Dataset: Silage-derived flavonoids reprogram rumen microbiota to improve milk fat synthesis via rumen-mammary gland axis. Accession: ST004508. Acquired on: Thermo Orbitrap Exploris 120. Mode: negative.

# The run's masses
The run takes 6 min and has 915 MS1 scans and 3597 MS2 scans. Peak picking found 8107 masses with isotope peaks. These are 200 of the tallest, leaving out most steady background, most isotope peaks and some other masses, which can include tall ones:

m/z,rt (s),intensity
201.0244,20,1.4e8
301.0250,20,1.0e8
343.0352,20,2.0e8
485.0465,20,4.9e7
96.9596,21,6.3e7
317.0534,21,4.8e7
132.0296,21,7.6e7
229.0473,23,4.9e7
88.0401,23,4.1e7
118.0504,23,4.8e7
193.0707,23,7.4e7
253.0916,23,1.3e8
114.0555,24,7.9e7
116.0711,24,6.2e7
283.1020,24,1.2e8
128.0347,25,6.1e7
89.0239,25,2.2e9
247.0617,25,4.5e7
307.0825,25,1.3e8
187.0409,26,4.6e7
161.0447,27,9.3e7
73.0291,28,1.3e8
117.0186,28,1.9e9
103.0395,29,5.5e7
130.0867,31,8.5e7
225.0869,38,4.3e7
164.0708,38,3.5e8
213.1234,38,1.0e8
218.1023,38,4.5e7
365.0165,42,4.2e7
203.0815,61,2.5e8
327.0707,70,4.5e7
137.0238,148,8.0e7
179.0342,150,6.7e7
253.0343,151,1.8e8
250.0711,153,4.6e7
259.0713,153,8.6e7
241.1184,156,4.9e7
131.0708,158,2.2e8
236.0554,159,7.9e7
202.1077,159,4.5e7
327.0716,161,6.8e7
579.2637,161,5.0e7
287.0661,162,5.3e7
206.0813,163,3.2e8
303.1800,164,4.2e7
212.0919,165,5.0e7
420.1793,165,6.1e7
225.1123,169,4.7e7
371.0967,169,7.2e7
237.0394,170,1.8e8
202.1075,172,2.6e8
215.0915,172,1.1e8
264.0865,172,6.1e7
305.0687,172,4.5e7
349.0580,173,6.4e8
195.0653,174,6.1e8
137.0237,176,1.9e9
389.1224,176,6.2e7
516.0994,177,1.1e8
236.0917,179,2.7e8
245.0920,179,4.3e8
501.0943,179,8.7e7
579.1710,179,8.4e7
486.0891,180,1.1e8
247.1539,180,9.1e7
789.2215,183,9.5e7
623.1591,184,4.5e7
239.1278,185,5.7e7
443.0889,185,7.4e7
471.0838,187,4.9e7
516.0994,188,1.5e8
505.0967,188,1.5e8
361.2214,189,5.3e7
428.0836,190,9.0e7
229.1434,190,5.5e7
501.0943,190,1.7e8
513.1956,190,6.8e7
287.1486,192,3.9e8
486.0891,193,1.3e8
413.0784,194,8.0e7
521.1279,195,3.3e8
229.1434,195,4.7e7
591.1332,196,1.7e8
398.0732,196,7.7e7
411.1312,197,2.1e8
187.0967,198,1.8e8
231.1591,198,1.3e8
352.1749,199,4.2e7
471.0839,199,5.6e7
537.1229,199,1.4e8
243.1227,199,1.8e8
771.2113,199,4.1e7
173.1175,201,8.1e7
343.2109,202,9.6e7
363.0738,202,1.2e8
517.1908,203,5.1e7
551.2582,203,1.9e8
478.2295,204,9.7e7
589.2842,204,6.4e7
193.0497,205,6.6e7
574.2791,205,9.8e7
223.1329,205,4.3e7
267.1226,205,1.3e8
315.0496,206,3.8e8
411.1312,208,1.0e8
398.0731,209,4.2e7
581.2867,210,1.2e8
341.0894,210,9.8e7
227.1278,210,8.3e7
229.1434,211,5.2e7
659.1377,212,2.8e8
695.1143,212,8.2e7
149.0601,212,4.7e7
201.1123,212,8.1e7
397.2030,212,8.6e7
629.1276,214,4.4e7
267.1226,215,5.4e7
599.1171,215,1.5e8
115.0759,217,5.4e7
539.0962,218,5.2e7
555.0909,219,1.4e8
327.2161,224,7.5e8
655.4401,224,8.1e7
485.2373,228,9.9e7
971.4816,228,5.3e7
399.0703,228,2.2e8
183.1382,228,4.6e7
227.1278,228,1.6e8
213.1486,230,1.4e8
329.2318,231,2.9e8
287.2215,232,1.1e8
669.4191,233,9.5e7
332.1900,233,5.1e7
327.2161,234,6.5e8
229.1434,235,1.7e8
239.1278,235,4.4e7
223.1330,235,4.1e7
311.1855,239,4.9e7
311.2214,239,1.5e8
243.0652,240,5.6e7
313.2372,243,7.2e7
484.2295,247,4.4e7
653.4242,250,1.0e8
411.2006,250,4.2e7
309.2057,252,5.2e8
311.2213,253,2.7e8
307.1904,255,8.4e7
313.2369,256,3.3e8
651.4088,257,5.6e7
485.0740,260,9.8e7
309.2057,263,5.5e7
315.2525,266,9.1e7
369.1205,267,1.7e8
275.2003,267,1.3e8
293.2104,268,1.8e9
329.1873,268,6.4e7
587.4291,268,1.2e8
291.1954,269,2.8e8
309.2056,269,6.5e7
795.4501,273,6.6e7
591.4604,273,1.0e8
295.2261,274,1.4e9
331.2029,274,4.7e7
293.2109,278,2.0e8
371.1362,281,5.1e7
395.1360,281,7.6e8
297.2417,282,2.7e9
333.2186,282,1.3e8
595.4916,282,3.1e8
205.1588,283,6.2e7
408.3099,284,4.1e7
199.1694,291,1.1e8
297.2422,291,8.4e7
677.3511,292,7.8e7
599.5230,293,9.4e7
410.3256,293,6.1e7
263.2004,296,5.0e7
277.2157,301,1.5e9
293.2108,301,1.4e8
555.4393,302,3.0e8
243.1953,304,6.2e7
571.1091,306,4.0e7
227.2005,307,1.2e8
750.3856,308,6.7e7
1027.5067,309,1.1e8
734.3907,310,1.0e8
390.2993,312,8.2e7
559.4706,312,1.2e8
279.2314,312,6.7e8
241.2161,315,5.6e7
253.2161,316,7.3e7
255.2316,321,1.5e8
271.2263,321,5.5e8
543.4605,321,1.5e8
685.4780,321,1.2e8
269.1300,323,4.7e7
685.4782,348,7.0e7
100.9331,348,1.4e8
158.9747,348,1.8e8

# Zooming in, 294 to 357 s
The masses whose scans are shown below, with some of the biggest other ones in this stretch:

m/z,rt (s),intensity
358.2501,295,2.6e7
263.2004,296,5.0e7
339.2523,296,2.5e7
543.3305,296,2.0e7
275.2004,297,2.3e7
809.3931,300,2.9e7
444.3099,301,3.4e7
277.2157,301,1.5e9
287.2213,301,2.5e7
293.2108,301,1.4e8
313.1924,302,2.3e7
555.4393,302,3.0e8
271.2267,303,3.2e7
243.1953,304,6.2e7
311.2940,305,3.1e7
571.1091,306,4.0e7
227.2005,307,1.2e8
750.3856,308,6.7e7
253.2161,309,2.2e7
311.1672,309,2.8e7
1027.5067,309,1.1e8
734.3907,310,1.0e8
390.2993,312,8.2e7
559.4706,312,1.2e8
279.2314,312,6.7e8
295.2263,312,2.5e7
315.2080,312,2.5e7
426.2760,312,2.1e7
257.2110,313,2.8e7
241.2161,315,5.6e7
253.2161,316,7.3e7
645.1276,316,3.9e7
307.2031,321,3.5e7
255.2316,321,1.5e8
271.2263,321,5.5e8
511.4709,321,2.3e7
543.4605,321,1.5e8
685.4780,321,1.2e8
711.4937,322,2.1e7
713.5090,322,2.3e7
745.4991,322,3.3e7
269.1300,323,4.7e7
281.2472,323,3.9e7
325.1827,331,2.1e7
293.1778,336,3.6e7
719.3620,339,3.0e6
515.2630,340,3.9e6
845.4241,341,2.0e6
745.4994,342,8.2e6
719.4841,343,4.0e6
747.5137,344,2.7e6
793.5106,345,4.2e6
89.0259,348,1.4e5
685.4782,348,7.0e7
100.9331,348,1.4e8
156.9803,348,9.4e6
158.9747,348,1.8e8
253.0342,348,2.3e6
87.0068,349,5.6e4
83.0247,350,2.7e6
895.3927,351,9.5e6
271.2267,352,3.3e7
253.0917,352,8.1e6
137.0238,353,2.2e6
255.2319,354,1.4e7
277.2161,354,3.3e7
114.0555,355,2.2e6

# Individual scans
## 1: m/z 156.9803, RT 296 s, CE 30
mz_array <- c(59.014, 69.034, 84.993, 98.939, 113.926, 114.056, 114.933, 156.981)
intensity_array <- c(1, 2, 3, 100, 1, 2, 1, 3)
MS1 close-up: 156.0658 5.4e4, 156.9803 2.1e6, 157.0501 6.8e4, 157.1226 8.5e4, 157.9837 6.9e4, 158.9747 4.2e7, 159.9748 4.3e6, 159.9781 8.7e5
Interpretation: Reads as inorganic or metal-containing ion.

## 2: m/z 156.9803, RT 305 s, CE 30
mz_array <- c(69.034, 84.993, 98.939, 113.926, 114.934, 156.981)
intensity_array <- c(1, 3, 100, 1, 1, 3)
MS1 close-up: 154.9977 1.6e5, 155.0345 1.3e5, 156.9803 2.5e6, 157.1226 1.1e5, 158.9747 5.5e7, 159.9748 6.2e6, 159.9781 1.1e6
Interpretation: Reads as inorganic or metal-containing ion.

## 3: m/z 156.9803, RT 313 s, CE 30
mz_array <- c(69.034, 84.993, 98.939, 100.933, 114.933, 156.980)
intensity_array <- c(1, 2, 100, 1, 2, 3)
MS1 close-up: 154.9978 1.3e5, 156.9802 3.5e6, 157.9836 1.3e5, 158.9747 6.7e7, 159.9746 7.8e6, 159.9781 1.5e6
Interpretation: Reads as inorganic or metal-containing ion.

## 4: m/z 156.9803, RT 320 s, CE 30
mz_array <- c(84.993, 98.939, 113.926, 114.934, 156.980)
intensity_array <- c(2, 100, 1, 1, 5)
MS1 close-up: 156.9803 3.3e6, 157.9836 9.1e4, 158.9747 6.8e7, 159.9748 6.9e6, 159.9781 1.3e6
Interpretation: Reads as inorganic or metal-containing ion.

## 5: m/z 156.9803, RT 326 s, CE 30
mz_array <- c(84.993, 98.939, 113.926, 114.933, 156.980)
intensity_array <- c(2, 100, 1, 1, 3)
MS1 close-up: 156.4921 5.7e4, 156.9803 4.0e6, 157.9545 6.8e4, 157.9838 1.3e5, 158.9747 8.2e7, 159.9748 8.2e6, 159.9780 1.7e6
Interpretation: Reads as inorganic or metal-containing ion.

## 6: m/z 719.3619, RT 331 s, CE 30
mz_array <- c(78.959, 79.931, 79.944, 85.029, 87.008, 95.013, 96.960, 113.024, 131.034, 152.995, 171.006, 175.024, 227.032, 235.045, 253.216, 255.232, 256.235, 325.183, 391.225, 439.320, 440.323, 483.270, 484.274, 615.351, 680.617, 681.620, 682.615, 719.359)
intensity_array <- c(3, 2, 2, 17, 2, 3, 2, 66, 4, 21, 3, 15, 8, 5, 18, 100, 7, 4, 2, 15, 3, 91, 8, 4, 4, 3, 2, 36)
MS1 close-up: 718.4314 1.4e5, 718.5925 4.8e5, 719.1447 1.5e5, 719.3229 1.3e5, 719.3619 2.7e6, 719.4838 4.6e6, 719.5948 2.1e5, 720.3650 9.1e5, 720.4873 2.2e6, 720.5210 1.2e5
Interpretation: Composition C38H55O13-; not identified further.
Peak assignments:
- 85.029 C4H5O2-
- 113.024 C5H5O3-
- 175.024 C6H7O6-
- 235.045 C8H11O8-
- 253.216 C16H29O2-
- 255.232 C16H31O2-
- 439.320 C29H43O3-
- 615.351 C35H51O9-
- 719.359 C38H55O13- (precursor)

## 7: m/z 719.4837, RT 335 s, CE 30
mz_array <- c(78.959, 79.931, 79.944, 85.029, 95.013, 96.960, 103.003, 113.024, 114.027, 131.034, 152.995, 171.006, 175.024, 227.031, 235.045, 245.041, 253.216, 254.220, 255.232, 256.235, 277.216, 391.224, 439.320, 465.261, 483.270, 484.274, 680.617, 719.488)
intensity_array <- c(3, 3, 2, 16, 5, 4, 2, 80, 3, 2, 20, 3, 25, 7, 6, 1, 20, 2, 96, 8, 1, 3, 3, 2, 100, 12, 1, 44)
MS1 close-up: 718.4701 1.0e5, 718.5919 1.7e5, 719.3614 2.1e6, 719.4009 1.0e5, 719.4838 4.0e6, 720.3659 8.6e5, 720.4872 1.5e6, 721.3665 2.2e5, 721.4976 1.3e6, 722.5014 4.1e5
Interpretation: The fragments point to phosphatidylglycerol (or its isomer BMP): PG 16:0_16:1, C38H73O10P, [M-H]-.
Peak assignments:
- 85.029 C4H5O2-
- 95.013 C5H3O2-
- 113.024 C5H5O3-
- 152.995 C3H6O5P-
- 175.024 C6H7O6-
- 227.031 C6H12O7P-
- 253.216 C16H29O2-
- 255.232 C16H31O2-
- 483.270 C22H44O9P-
- 719.488 C38H72O10P- (precursor)

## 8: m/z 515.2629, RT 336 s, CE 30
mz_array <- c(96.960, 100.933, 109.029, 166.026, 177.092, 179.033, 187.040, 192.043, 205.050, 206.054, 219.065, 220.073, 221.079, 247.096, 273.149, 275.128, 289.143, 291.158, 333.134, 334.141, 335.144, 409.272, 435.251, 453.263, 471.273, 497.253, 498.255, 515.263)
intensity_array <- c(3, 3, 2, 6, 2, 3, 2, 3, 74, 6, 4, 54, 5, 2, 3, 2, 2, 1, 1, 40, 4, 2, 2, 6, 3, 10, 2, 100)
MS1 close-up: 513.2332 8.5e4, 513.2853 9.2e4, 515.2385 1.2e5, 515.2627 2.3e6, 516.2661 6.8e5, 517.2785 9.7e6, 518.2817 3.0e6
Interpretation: Ion C29H39O8-, likely [M-H]- of C29H40O8; structure open.
Peak assignments:
- 179.033 C9H7O4-
- 205.050 C11H9O4-
- 219.065 C12H11O4-
- 220.073 C12H12O4-•
- 273.149 C17H21O3-
- 334.141 C18H22O6-•
- 453.263 C28H37O5- (CH2O3 lost)
- 471.273 C28H39O6- (CO2 lost)
- 497.253 C29H37O7- (H2O lost)
- 515.263 C29H39O8- (precursor)

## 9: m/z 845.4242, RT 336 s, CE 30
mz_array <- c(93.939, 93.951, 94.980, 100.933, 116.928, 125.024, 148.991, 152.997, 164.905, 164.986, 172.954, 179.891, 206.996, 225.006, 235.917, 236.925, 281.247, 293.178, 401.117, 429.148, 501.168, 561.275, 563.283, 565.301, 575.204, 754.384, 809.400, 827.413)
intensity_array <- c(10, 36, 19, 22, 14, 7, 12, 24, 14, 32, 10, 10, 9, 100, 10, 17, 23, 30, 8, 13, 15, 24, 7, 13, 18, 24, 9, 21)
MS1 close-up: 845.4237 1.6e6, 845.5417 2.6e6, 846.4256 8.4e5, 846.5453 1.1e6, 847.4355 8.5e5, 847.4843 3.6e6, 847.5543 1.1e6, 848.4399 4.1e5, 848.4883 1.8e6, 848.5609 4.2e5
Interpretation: Low-mass fragments fit 125.024 C6H5O3-. The spectrum may be mixed.

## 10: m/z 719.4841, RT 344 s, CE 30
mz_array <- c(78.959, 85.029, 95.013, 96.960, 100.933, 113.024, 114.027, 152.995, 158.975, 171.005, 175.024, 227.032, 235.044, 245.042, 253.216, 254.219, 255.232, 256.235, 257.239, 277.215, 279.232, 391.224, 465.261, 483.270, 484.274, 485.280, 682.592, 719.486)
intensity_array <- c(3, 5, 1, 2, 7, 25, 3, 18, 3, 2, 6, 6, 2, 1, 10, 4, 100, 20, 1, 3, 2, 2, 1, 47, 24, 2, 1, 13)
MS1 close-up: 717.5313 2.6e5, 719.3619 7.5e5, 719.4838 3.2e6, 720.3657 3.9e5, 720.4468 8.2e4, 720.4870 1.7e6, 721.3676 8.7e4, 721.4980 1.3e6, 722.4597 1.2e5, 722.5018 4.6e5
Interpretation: The fragments point to phosphatidylglycerol (or its isomer BMP): PG 16:0_16:1, C38H73O10P, [M-H]-.
Peak assignments:
- 85.029 C4H5O2-
- 113.024 C5H5O3-
- 152.995 C3H6O5P-
- 175.024 C6H7O6-
- 227.032 C6H12O7P-
- 253.216 C16H29O2-
- 255.232 C16H31O2-
- 483.270 C22H44O9P-
- 719.486 C38H72O10P- (precursor)

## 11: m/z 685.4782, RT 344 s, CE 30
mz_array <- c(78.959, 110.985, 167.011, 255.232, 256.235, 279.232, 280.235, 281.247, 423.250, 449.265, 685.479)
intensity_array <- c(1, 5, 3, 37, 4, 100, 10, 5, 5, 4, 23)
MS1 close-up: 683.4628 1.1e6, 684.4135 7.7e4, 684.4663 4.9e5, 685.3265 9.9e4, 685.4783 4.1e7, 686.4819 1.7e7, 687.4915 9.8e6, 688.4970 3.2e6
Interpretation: Ion C38H70O8P-, likely [M-H]- of C38H71O8P; structure open. Likely class: Glycerophospholipids.
Peak assignments:
- 110.985 CH4O4P-
- 255.232 C16H31O2-
- 279.232 C18H31O2-
- 281.247 C18H33O2-
- 423.250 C20H40O7P-
- 449.265 C22H42O7P-
- 685.479 C38H70O8P- (precursor)
Possible structures for C38H71O8P [M-H]- (probability):
- CCCCCC=CCC=CCCCCCCCC(=O)OCC(COP(=O)(O)OC)OC(=O)CCCCCCCCCCCCCCC (in silico) 0.13
- CCCCCCC=CCCCCCCCC(=O)OCC(COP(=O)(O)OC)OC(=O)CCCCCCCC=CCCCCCCCC 0.11
- CCCCCCCC=CCCCCCCCC(=O)OCC(COP(=O)(O)OC)OC(=O)CCCCCCCC=CCCCCCCC 0.04
- none of these 0.72

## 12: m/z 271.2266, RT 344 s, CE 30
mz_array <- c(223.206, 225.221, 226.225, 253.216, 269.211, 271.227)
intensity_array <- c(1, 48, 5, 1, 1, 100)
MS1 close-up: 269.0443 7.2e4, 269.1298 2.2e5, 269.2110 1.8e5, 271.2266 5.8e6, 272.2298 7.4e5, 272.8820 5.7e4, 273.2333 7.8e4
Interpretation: Composition C16H31O3-; not identified further. Likely class: Fatty Acyls.
Peak assignments:
- 225.221 C15H29O- (CH2O2 lost)
- 271.227 C16H31O3- (precursor)

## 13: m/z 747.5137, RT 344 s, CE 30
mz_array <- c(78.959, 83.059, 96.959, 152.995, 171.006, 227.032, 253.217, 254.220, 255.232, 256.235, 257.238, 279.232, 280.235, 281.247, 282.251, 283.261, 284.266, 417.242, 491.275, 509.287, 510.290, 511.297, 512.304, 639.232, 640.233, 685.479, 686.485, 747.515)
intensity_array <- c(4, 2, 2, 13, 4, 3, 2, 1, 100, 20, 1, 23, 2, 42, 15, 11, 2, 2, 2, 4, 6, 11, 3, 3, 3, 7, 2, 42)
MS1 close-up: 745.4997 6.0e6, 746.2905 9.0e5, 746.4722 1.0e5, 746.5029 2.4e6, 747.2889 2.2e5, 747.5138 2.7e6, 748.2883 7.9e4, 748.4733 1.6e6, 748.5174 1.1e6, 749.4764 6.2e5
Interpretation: The fragments point to phosphatidylglycerol (or its isomer BMP): PG 16:0_18:1, C40H77O10P, [M-H]-.
Peak assignments:
- 152.995 C3H6O5P-
- 255.232 C16H31O2-
- 279.232 C18H31O2-
- 281.247 C18H33O2-
- 685.479 C38H70O8P- (C2H6O2 lost)
- 747.515 C40H76O10P- (precursor)

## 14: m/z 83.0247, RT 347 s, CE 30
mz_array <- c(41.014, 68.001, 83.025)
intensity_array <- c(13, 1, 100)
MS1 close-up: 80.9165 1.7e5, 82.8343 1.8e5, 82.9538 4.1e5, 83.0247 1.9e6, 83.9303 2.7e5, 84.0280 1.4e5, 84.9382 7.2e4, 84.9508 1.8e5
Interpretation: Ion C3H3N2O-, likely [M-H]- of C3H4N2O; structure open.
Peak assignments:
- 68.001 C2N2O-•
- 83.025 C3H3N2O- (precursor)
Possible structures for C3H4N2O [M-H]- (probability):
- N-cyanoacetamide, CC(=O)NC#N 0.43
- none of these 0.57

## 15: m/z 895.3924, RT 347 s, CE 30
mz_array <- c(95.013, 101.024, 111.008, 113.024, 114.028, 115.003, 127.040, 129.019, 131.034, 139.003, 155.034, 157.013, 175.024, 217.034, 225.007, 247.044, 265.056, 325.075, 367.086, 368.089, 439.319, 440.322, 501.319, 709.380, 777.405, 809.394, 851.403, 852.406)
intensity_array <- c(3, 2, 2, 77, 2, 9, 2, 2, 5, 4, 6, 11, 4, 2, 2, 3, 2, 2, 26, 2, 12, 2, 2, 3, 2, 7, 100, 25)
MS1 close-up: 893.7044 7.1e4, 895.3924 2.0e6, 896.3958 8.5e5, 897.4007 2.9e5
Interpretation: Ion C44H63O19-, likely [M-H]- of C44H64O19; structure open.
Peak assignments:
- 113.024 C5H5O3-
- 115.003 C4H3O4-
- 131.034 C5H7O4-
- 155.034 C7H7O4-
- 157.013 C6H5O5-
- 367.086 C13H19O12-
- 439.319 C29H43O3-
- 809.394 C41H61O16- (C3H2O3 lost)
- 851.403 C43H63O17- (CO2 lost)

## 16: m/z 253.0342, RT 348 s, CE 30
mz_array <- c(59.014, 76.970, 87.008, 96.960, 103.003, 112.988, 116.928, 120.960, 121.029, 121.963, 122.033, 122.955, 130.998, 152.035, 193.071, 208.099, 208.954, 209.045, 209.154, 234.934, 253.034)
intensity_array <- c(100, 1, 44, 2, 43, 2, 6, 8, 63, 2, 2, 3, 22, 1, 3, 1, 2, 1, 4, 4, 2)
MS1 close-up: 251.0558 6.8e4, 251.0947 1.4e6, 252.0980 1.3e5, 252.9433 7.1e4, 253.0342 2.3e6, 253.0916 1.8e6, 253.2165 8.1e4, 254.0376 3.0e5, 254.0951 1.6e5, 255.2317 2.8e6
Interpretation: Composition C11H9O7-; not identified further. Likely class: Benzene and substituted derivatives.
Peak assignments:
- 59.014 C2H3O2-
- 87.008 C3H3O3-
- 103.003 C3H3O4-
- 121.029 C7H5O2-
- 130.998 C4H3O5-
- 253.034 C11H9O7- (precursor)

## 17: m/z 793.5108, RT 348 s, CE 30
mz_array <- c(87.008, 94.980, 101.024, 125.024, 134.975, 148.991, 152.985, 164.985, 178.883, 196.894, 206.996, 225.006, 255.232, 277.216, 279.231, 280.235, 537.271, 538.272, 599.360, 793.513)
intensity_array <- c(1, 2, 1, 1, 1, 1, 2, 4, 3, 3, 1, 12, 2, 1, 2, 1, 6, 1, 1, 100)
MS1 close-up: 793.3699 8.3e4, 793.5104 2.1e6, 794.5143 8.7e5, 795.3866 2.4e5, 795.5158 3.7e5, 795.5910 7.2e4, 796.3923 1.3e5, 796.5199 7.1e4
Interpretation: SQDG 32:0, C41H78O12S, [M-H]-; sulfoquinovosyldiacylglycerol by its class-specific fragments.
Peak assignments:
- 87.008 C3H3O3-
- 94.980 CH3O3S-
- 101.024 C4H5O3-
- 125.024 C6H5O3-
- 134.975 C3H3O4S-
- 148.991 C4H5O4S-
- 152.985 C3H5O5S-
- 164.985 C4H5O5S-
- 206.996 C6H7O6S-
- 225.006 C6H9O7S-
- 255.232 C16H31O2-
- 277.216 C18H29O2-
- 279.231 C18H31O2-
- 537.271 C25H45O10S-
- 793.513 C41H77O12S- (precursor)

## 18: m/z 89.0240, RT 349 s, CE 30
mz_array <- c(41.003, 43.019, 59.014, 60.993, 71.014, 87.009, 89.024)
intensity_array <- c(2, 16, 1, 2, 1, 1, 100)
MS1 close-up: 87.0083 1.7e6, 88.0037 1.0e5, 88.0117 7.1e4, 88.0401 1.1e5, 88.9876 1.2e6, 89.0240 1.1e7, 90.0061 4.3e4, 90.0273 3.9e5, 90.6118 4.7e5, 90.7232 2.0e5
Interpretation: Composition C3H5O3-; not identified further. May be an in-source fragment.
Peak assignments:
- 41.003 C2HO- (CH4O2 lost)
- 43.019 C2H3O- (CH2O2 lost)
- 60.993 CHO3- (C2H4 lost)
- 71.014 C3H3O2- (H2O lost)
- 89.024 C3H5O3- (precursor)

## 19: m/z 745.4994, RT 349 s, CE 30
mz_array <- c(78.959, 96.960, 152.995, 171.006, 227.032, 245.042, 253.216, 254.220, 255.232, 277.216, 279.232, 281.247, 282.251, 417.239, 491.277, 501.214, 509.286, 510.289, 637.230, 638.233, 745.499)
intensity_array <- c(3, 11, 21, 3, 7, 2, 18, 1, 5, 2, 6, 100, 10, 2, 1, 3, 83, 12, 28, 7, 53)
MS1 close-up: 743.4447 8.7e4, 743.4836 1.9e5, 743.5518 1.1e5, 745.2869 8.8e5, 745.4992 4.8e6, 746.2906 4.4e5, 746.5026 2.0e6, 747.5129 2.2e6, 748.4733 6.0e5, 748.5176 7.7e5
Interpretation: Lipid: PG 16:1_18:1 (C40H75O10P, [M-H]-).
Peak assignments:
- 152.995 C3H6O5P-
- 227.032 C6H12O7P-
- 253.216 C16H29O2-
- 255.232 C16H31O2-
- 279.232 C18H31O2-
- 281.247 C18H33O2-
- 509.286 C24H46O9P-
- 745.499 C40H74O10P- (precursor)

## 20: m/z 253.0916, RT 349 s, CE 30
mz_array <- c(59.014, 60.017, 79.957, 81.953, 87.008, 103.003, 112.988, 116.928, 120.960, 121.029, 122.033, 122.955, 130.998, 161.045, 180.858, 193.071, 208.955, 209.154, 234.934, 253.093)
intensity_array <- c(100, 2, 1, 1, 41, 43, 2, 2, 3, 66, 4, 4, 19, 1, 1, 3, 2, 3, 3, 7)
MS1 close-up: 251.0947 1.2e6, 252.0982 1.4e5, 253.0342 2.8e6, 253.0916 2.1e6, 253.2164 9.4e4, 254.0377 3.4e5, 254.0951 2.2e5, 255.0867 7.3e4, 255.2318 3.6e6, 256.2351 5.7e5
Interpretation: Composition C9H17O8-; not identified further.
Peak assignments:
- 59.014 C2H3O2-
- 87.008 C3H3O3-
- 103.003 C3H3O4-
- 121.029 C7H5O2-
- 130.998 C4H3O5-
- 253.093 C9H17O8- (precursor)
Possible structures for C7H14O6 [M+CH3COO]- (probability):
- Quebrachitol, COC1C(O)C(O)C(O)C(O)C1O 0.10
- Methyl beta-galactoside, COC1OC(CO)C(O)C(O)C1O 0.04
- none of these 0.86

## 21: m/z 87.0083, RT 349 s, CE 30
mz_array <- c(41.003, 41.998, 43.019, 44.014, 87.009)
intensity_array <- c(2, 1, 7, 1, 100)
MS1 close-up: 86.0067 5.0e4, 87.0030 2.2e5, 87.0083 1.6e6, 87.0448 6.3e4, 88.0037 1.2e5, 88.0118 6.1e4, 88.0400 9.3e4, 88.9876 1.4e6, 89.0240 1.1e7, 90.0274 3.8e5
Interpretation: Composition C3H3O3-; not identified further.
Peak assignments:
- 41.003 C2HO- (CH2O2 lost)
- 43.019 C2H3O- (CO2 lost)
- 87.009 C3H3O3- (precursor)

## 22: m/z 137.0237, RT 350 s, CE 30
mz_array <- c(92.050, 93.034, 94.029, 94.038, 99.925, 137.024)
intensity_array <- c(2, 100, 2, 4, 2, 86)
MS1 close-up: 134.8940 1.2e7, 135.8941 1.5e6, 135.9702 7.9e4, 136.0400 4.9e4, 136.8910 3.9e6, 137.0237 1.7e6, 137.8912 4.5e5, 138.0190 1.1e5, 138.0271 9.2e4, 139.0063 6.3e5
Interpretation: Ion C7H5O3-, likely [M-H]- of C7H6O3; structure open.
Peak assignments:
- 93.034 C6H5O- (CO2 lost)
- 137.024 C7H5O3- (precursor)
Possible structures for C7H6O3 [M-H]- (probability):
- 4-Hydroxybenzoic acid, O=C(O)c1ccc(O)cc1 0.24
- Salicylic acid, O=C(O)c1ccccc1O 0.15
- 3-oxocyclohexa-1,4-diene-1-carboxylic acid, O=C1C=CCC(C(=O)O)=C1 0.03
- none of these 0.58

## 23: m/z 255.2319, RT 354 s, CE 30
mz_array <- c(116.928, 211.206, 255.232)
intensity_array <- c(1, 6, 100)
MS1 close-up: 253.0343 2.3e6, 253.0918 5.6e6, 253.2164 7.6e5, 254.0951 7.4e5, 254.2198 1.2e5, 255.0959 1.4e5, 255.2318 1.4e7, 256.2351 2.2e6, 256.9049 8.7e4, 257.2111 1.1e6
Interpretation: Ion C16H31O2-, likely [M-H]- of C16H32O2; structure open.
Peak assignments:
- 211.206 C14H27O- (C2H4O lost)
- 255.232 C16H31O2- (precursor)

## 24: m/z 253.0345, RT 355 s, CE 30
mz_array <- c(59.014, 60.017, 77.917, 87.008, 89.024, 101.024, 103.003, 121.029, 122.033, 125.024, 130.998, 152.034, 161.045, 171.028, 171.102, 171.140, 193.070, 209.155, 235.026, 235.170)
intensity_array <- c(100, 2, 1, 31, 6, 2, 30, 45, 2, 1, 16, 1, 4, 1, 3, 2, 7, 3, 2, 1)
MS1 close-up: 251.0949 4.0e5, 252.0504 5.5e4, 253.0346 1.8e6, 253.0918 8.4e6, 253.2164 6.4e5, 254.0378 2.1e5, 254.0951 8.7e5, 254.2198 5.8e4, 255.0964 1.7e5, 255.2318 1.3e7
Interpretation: Tentatively Benzoyl meso-tartaric acid, O=C(OC(C(=O)O)C(O)C(=O)O)c1ccccc1 (C11H10O7, [M-H]-). Likely class: Benzene and substituted derivatives. The spectrum may be mixed.
Peak assignments:
- 59.014 C2H3O2-
- 87.008 C3H3O3-
- 89.024 C3H5O3-
- 103.003 C3H3O4-
- 121.029 C7H5O2-
- 130.998 C4H3O5-
Possible structures for C11H10O7 [M-H]- (probability):
- Benzoyl meso-tartaric acid, O=C(OC(C(=O)O)C(O)C(=O)O)c1ccccc1 0.66
- 4-benzoyloxy-2,3-dihydroxy-4-oxobutanoic acid, O=C(OC(=O)C(O)C(O)C(=O)O)c1ccccc1 0.08
- none of these 0.26

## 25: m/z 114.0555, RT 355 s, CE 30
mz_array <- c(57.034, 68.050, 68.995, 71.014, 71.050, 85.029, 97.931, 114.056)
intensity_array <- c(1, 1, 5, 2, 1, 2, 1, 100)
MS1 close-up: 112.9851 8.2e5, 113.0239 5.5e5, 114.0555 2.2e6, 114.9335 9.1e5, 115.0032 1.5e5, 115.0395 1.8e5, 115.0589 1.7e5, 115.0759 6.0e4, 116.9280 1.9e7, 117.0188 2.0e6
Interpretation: Composition C5H8NO2-; not identified further.

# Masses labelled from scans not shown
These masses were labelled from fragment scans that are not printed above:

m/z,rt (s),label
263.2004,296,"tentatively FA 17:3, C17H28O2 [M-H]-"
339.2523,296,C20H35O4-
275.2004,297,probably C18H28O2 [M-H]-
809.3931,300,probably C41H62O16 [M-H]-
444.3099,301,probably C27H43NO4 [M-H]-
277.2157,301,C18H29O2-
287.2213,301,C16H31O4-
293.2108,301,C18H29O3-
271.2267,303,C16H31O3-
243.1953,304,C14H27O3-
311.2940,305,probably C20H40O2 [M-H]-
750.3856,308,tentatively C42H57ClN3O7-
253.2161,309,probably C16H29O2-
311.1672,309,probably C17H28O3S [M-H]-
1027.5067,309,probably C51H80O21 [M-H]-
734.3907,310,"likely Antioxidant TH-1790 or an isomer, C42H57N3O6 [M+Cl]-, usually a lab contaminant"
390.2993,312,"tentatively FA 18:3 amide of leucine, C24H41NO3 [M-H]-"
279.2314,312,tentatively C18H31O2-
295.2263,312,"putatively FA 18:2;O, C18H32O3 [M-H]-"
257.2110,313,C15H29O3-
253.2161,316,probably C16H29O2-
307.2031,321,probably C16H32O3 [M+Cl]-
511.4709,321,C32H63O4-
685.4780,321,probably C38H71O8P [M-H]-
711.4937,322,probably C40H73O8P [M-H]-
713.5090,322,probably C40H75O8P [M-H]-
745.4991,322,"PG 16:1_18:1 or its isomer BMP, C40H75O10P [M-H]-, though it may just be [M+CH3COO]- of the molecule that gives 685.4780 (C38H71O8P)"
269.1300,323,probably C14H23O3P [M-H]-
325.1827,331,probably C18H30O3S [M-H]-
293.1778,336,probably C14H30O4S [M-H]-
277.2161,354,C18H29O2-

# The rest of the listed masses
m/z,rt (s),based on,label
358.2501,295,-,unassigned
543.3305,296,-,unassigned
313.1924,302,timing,probably [M+Cl]- of the molecule that gives 277.2157 (C18H30O2)
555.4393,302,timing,probably [2M-H]- of the molecule that gives 277.2157 (C18H30O2)
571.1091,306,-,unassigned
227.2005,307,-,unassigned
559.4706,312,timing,probably [2M-H]- of the molecule that gives 279.2314 (tentatively C18H32O2)
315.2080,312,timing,probably [M+Cl]- of the molecule that gives 279.2314 (tentatively C18H32O2)
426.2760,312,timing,probably [M+Cl]- of the molecule that gives 390.2993 (tentatively FA 18:3 amide of leucine)
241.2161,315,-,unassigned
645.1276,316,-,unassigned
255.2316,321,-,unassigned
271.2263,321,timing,probably [M-H]- of the molecule that gives 307.2031 (C16H32O3)
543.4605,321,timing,probably [2M-H]- of the molecule that gives 307.2031 (C16H32O3)
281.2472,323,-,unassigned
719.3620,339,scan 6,C38H55O13-
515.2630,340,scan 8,probably C29H40O8 [M-H]-
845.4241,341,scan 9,unassigned
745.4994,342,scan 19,"PG 16:1_18:1 or its isomer BMP, C40H75O10P [M-H]-"
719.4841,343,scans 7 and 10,"PG 16:0_16:1 or its isomer BMP, C38H73O10P [M-H]-"
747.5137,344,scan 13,"PG 16:0_18:1 or its isomer BMP, C40H77O10P [M-H]-"
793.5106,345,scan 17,"SQDG 32:0, C41H78O12S [M-H]-"
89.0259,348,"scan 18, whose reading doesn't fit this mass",unassigned
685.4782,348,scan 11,probably C38H71O8P [M-H]-
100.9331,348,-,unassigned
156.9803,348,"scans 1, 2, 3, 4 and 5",probably an inorganic or metal-containing ion
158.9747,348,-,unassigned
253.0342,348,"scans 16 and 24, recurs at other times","tentatively Benzoyl meso-tartaric acid, C11H10O7 [M-H]- (the spectrum may be mixed) (perhaps background, or a peak's tail)"
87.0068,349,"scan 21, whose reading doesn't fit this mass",unassigned
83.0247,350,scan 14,probably C3H4N2O [M-H]-
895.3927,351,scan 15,probably C44H64O19 [M-H]-
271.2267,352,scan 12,C16H31O3-
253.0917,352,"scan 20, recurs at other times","C9H17O8- (perhaps background, or a peak's tail)"
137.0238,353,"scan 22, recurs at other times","probably C7H6O3 [M-H]- (perhaps background, or a peak's tail)"
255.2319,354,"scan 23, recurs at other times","probably C16H32O2 [M-H]- (perhaps background, or a peak's tail)"
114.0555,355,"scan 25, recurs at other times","probably C5H8NO2- (perhaps background, or a peak's tail)"

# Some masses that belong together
- At 301 s, 3 masses probably come from one molecule, C18H30O2: 277.2157 [M-H]-, 313.1924 [M+Cl]- and 555.4393 [2M-H]-.
- At 312 s, 2 masses probably come from one molecule, tentatively FA 18:3 amide of leucine (C24H41NO3): 390.2993 [M-H]- and 426.2760 [M+Cl]-.
- At 312 s, 3 masses probably come from one molecule, C18H32O2: 279.2314 [M-H]-, 315.2080 [M+Cl]- and 559.4706 [2M-H]-.
- At 321 s, 3 masses probably come from one molecule, C16H32O3: 307.2031 [M+Cl]-, 271.2263 [M-H]- and 543.4605 [2M-H]-.